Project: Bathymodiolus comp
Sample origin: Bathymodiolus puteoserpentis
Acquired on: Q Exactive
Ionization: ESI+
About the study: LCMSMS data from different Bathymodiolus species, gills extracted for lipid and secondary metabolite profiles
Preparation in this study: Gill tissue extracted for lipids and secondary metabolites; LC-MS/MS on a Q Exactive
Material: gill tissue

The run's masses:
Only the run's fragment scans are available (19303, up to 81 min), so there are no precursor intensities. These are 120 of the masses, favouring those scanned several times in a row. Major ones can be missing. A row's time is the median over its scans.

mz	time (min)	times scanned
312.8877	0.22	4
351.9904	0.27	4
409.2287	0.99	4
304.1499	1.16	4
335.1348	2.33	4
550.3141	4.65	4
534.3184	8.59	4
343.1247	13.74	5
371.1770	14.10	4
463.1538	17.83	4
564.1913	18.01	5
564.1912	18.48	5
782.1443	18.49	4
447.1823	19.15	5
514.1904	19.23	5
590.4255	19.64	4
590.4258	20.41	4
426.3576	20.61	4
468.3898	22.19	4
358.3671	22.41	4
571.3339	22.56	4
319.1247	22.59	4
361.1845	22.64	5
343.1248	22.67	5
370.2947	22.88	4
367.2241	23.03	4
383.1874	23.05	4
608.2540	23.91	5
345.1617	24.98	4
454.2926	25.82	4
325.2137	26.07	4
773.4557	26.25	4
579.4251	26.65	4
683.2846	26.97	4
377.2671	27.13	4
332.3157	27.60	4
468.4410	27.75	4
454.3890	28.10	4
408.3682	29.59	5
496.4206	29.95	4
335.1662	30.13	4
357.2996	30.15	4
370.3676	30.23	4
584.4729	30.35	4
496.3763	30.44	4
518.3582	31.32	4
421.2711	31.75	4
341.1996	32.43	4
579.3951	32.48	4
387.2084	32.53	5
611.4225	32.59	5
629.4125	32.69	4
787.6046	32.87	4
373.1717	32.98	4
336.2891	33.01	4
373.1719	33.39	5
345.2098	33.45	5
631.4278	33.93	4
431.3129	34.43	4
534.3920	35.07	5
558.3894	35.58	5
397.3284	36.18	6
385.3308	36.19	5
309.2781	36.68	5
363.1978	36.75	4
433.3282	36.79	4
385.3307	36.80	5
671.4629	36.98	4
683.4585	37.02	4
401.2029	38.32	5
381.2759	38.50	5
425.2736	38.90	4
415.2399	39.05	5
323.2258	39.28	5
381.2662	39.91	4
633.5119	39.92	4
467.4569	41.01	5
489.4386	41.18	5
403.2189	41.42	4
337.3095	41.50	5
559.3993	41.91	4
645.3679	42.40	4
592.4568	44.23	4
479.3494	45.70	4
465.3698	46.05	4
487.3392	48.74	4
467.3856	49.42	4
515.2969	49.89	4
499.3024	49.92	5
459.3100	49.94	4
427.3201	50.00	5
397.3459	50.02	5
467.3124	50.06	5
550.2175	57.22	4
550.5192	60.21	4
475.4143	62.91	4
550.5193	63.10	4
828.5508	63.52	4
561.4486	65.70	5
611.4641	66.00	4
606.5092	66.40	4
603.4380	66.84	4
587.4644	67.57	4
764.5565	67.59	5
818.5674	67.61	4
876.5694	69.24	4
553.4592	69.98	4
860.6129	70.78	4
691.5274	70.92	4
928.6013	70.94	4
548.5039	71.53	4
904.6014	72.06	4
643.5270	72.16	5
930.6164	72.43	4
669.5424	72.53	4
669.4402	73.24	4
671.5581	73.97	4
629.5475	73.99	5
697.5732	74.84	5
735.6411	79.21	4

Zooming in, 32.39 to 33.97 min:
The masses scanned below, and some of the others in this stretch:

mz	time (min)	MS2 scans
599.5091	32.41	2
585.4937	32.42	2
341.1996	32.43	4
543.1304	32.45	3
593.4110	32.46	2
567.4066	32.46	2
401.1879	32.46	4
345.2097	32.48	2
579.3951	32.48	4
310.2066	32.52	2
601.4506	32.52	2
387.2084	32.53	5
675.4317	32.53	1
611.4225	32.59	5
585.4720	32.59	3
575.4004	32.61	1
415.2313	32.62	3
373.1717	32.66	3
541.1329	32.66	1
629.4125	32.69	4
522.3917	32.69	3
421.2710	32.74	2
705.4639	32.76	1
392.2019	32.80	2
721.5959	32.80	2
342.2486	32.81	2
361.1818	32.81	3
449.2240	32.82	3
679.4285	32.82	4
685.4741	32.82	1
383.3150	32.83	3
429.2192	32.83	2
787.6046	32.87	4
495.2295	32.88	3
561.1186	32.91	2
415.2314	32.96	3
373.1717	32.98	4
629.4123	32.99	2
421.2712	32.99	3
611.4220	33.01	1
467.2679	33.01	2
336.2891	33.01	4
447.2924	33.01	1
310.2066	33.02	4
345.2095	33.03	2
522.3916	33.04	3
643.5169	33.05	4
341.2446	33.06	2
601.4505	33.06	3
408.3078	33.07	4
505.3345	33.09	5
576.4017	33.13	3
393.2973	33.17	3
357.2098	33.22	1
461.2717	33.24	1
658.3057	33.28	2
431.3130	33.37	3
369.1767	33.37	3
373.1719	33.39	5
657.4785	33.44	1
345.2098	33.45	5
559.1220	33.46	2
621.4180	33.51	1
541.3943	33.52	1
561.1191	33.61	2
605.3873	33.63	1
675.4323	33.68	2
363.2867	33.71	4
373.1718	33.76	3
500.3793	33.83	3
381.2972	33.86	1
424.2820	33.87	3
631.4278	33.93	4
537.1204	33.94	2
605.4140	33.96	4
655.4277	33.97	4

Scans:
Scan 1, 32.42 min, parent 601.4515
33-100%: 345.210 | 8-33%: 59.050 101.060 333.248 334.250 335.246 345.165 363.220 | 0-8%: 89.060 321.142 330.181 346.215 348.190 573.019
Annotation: Fragments with one fitting formula: 101.060 C5H9O2+, 89.060 C4H9O2+, 59.050 C3H7O+. No confident formula. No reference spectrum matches.

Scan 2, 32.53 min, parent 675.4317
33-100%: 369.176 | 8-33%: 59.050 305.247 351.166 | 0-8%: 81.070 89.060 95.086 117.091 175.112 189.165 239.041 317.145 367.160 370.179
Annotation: Formula candidates: C35H63O12+ 0.73. Top candidate: [M+H]+ of C35H62O12. Assuming C35H63O12+: assigned ions: 369.176 C15H29O10+, 367.160 C15H27O10+, 351.166 C15H27O9+, 317.145 C11H25O10+, 305.247 C20H33O2+, 239.041 C7H11O9+, 59.050 C3H7O+. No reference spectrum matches.

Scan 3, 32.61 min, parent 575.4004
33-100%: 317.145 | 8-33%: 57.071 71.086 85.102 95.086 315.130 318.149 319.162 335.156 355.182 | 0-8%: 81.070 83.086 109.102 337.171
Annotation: Fragments with one fitting formula: 109.102 C8H13+, 95.086 C7H11+, 85.102 C6H13+, 83.086 C6H11+, 81.070 C6H9+, 71.086 C5H11+. No confident formula. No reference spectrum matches.

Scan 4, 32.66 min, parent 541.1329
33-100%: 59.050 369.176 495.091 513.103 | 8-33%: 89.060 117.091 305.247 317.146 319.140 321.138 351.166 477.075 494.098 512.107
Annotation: Losses from the precursor: C2H4 to 513.103. Fragments with one fitting formula: 117.091 C6H13O2+, 89.060 C4H9O2+. No confident formula. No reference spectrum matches.

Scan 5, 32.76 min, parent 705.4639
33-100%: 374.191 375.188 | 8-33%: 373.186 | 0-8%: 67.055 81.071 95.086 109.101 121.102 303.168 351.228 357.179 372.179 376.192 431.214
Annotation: Fragments with one fitting formula: 95.086 C7H11+. Formula candidates: C34H65N4O11+ 0.09. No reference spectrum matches.

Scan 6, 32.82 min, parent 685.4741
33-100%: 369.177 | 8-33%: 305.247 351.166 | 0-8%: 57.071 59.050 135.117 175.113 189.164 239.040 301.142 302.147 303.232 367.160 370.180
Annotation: Formula candidates: C35H65N4O9+ 0.20. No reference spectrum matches.

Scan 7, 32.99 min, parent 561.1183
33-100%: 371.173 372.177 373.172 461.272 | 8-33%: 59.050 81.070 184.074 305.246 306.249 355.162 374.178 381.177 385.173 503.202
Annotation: Fragments with one fitting formula: 81.070 C6H9+. No confident formula. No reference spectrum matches.

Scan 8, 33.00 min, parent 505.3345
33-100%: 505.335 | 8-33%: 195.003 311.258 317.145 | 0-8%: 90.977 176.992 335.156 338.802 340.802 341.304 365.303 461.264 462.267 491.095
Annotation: Best ion formula, uncertain: C24H50NaO9+. Another ion of the same compound would help confirm this.

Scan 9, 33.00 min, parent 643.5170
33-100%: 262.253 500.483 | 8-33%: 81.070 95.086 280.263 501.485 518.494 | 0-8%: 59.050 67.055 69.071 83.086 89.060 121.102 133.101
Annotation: [M+H]+ of C36H71N2O5P; a weak lead is CCCCCCCCCC=CCCC=CC(O)C(COP(=O)(O)CCN)NC(=O)CCCCCCCCCCCCCCC or something close to it. Estimated probability 0.52. Likely class: Sphingolipids.
Chance of each structure for C36H71N2O5P [M+H]+:
- 0.38 CCCCCCCCCC=CCCC=CC(O)C(COP(=O)(O)CCN)NC(=O)CCCCCCCCCCCCCCC
- 0.62 something else
Peak formulas, by exact mass:
- m/z 59.050 C3H7O+
- m/z 67.055 C5H7+
- m/z 81.070 C6H9+
- m/z 83.086 C6H11+
- m/z 95.086 C7H11+
- m/z 133.101 C10H13+
- m/z 262.253 C18H32N+
- m/z 500.483 C34H62NO+
- m/z 518.494 C34H64NO2+

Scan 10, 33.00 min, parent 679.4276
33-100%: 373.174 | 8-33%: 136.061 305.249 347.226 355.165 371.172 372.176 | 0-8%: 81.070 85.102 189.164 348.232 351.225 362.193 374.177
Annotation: Formula candidates: C35H59N4O9+ 0.08. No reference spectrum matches.

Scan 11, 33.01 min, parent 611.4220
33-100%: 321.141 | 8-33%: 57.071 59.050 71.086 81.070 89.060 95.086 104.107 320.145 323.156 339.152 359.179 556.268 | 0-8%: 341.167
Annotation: Fragments with one fitting formula: 104.107 C5H14NO+, 95.086 C7H11+, 89.060 C4H9O2+, 81.070 C6H9+, 71.086 C5H11+, 59.050 C3H7O+, 57.071 C4H9+. No confident formula. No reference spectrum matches.

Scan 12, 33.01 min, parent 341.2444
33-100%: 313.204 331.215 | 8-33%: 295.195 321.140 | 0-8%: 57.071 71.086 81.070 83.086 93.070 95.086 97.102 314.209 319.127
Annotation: Ion formula C21H34NaO2+; adduct and structure open. Another ion of the same compound would help confirm this. Much of the strong signal is not assigned to this ion.

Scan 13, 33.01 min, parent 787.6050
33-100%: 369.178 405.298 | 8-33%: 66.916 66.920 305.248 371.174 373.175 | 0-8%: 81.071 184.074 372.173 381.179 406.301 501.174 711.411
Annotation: Ion formula C46H84NaO8+; adduct and structure open. Another ion of the same compound would help confirm this.

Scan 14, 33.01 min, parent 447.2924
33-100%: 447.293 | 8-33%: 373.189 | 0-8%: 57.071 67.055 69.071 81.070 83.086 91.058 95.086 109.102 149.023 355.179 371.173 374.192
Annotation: Ion formula C21H44NaO8+; adduct and structure open. Another ion of the same compound would help confirm this.

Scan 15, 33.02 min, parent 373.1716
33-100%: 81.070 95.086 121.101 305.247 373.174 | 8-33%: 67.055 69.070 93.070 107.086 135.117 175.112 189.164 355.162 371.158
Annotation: Losses from the precursor: H2O to 355.162. Fragments with one fitting formula: 121.101 C9H13+, 107.086 C8H11+, 95.086 C7H11+, 93.070 C7H9+, 81.070 C6H9+, 69.070 C5H9+, 67.055 C5H7+. No confident formula. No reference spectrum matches.

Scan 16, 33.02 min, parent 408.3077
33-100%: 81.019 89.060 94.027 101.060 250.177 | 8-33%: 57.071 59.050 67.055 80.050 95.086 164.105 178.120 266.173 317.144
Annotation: Fragments with one fitting formula: 101.060 C5H9O2+, 95.086 C7H11+, 89.060 C4H9O2+, 80.050 C5H6N+, 67.055 C5H7+, 59.050 C3H7O+. No confident formula. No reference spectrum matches.

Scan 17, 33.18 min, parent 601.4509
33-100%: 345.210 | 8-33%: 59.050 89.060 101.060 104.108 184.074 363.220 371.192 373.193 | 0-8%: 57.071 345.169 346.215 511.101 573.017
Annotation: Fragments with one fitting formula: 104.108 C5H14NO+, 101.060 C5H9O2+, 89.060 C4H9O2+. No confident formula. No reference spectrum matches.

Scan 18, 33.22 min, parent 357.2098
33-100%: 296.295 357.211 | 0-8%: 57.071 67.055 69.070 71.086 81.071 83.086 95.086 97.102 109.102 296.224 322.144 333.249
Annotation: Fragments with one fitting formula: 109.102 C8H13+, 97.102 C7H13+, 95.086 C7H11+, 83.086 C6H11+, 81.071 C6H9+, 71.086 C5H11+, 69.070 C5H9+, 67.055 C5H7+, 57.071 C4H9+. No confident formula. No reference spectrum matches.

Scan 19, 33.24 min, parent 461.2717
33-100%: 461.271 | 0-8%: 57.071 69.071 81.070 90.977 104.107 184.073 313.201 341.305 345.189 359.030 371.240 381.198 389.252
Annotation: Fragments with one fitting formula: 104.107 C5H14NO+, 81.070 C6H9+, 69.071 C5H9+, 57.071 C4H9+. No confident formula. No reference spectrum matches.

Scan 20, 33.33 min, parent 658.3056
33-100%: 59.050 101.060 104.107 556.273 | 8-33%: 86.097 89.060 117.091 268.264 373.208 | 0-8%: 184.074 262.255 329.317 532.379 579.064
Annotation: Fragments with one fitting formula: 117.091 C6H13O2+, 104.107 C5H14NO+, 101.060 C5H9O2+, 89.060 C4H9O2+, 86.097 C5H12N+. No confident formula. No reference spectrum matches.

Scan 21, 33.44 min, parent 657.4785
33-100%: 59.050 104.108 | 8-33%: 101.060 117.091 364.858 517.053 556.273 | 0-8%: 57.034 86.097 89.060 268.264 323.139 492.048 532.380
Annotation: Tentatively PPG (11), CC(O)COC(C)COC(C)COC(C)COC(C)COC(C)COC(C)COC(C)COC(C)COC(C)COC(C)CO (C33H68O12, [M+H]+). Estimated probability 0.64. Likely class: Organooxygen compounds. This scan alone may not settle the call.
Chance of each structure for C33H68O12 [M+H]+:
- 0.64 PPG (11), CC(O)COC(C)COC(C)COC(C)COC(C)COC(C)COC(C)COC(C)COC(C)COC(C)COC(C)CO
- 0.36 something else
Peak formulas, by exact mass:
- m/z 57.034 C3H5O+
- m/z 59.050 C3H7O+
- m/z 89.060 C4H9O2+
- m/z 101.060 C5H9O2+
- m/z 117.091 C6H13O2+

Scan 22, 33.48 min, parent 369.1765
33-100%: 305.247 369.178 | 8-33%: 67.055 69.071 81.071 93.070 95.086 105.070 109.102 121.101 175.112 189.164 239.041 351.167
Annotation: Losses from the precursor: H2O to 351.167. Fragments with one fitting formula: 121.101 C9H13+, 109.102 C8H13+, 105.070 C8H9+, 95.086 C7H11+, 93.070 C7H9+, 81.071 C6H9+, 69.071 C5H9+, 67.055 C5H7+. No confident formula. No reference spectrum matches.

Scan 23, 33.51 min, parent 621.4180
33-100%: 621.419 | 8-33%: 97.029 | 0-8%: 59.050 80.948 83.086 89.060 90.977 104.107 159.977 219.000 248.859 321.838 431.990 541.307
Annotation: [M+Na]+ of C30H62O11; a weak lead is CC(O)COC(C)COC(C)COC(C)COC(C)COCC(C)OCC(C)OCC(C)OCC(C)OCC(C)O or something close to it. Estimated probability 0.52. Likely class: Organooxygen compounds. Another ion of the same compound would help confirm this.
Peak formulas, by exact mass:
- m/z 59.050 C3H7O+
- m/z 83.086 C6H11+
- m/z 89.060 C4H9O2+
- m/z 97.029 C5H5O2+
- m/z 621.419 C30H62NaO11+ (precursor)

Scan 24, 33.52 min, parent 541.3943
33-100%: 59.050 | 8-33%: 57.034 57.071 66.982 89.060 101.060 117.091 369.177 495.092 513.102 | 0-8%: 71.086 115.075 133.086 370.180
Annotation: Tentatively PPG (9), CC(O)COC(C)COC(C)COC(C)COC(C)COC(C)COC(C)COC(C)COC(C)CO (C27H56O10, [M+H]+). Estimated probability 0.59. Likely class: Organooxygen compounds.
Chance of each structure for C27H56O10 [M+H]+:
- 0.59 PPG (9), CC(O)COC(C)COC(C)COC(C)COC(C)COC(C)COC(C)COC(C)COC(C)CO
- 0.41 something else
Peak formulas, by exact mass:
- m/z 57.034 C3H5O+
- m/z 57.071 C4H9+
- m/z 59.050 C3H7O+
- m/z 71.086 C5H11+
- m/z 89.060 C4H9O2+
- m/z 101.060 C5H9O2+
- m/z 117.091 C6H13O2+
- m/z 133.086 C6H13O3+

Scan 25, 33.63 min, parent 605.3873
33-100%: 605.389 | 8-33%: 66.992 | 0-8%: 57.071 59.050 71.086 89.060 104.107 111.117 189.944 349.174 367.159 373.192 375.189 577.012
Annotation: Fragments with one fitting formula: 111.117 C8H15+, 104.107 C5H14NO+, 89.060 C4H9O2+, 71.086 C5H11+, 59.050 C3H7O+, 57.071 C4H9+. No confident formula. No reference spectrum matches.

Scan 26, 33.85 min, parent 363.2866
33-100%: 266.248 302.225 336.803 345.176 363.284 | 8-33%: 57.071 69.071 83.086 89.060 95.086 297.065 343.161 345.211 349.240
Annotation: Best ion formula, uncertain: C21H40NaO3+. Possibly formed in the source. Much of the strong signal is not assigned to this ion.

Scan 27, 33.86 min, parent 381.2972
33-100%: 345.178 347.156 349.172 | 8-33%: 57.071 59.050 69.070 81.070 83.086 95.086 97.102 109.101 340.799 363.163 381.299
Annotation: Ion formula C21H42NaO4+; adduct and structure open. Another ion of the same compound would help confirm this.

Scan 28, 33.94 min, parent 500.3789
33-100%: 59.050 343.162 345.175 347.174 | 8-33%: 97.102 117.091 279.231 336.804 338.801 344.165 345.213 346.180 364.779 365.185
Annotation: [M+NH4]+ of C24H50O9, probably PPG (8), CC(O)COC(C)COC(C)COC(C)COC(C)COC(C)COC(C)COC(C)CO. Much of the strong signal is not assigned to this ion.

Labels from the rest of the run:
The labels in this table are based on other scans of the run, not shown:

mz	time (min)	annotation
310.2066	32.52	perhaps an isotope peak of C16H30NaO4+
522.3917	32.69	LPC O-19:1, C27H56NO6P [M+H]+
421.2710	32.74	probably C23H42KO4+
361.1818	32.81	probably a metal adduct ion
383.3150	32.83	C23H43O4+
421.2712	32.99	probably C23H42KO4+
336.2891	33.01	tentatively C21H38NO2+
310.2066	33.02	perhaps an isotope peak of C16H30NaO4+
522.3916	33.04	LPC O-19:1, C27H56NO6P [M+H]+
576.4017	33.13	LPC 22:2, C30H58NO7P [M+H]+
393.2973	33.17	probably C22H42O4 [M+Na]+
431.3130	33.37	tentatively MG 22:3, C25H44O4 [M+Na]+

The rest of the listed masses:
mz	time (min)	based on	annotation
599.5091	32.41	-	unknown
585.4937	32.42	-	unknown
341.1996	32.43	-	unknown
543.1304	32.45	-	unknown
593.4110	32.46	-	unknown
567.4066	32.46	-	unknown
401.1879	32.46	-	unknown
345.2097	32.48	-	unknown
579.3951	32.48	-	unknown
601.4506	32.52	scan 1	unknown
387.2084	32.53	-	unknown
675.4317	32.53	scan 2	unknown
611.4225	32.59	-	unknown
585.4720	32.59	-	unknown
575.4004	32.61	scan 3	unknown
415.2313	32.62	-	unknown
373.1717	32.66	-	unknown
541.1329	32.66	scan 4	unknown
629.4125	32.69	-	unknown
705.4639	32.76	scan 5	unknown
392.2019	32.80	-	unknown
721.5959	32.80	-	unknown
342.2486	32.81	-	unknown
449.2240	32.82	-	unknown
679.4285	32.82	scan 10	unknown
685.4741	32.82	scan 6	unknown
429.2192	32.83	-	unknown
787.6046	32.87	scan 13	probably C46H84NaO8+
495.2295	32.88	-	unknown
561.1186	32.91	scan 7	unknown
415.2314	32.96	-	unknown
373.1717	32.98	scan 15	unknown
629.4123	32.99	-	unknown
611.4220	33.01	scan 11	unknown
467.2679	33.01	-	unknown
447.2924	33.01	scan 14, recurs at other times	probably C21H44NaO8+ (perhaps background, or a peak's tail)
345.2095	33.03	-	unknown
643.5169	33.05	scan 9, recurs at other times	tentatively CCCCCCCCCC=CCCC=CC(O)C(COP(=O)(O)CCN)NC(=O)CCCCCCCCCCCCCCC or an isomer, C36H71N2O5P [M+H]+ (perhaps background, or a peak's tail)
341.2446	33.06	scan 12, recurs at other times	probably C21H34NaO2+ (the spectrum may be mixed) (perhaps background, or a peak's tail)
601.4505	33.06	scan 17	unknown
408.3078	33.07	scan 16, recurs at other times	unknown (perhaps background, or a peak's tail)
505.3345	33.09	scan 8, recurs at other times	tentatively C24H50NaO9+ (perhaps background, or a peak's tail)
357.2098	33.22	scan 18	unknown
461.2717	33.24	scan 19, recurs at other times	unknown (perhaps background, or a peak's tail)
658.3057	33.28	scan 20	unknown
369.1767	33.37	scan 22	unknown
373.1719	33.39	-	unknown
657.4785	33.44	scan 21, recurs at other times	tentatively PPG (11), C33H68O12 [M+H]+, usually a lab contaminant (perhaps background, or a peak's tail)
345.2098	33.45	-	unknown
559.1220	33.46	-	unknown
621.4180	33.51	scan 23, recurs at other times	tentatively CC(O)COC(C)COC(C)COC(C)COC(C)COCC(C)OCC(C)OCC(C)OCC(C)OCC(C)O or an isomer, C30H62O11 [M+Na]+, usually a lab contaminant (perhaps background, or a peak's tail)
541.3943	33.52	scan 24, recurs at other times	tentatively PPG (9), C27H56O10 [M+H]+, usually a lab contaminant (perhaps background, or a peak's tail)
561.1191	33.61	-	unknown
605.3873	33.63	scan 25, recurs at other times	unknown (perhaps background, or a peak's tail)
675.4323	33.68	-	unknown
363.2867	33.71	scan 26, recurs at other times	tentatively C21H40NaO3+ (the spectrum may be mixed) (perhaps background, or a peak's tail)
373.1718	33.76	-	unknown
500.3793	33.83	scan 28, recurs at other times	likely PPG (8), C24H50O9 [M+NH4]+ (the spectrum may be mixed), usually a lab contaminant (perhaps background, or a peak's tail)
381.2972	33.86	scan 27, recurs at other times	probably C21H42NaO4+ (perhaps background, or a peak's tail)
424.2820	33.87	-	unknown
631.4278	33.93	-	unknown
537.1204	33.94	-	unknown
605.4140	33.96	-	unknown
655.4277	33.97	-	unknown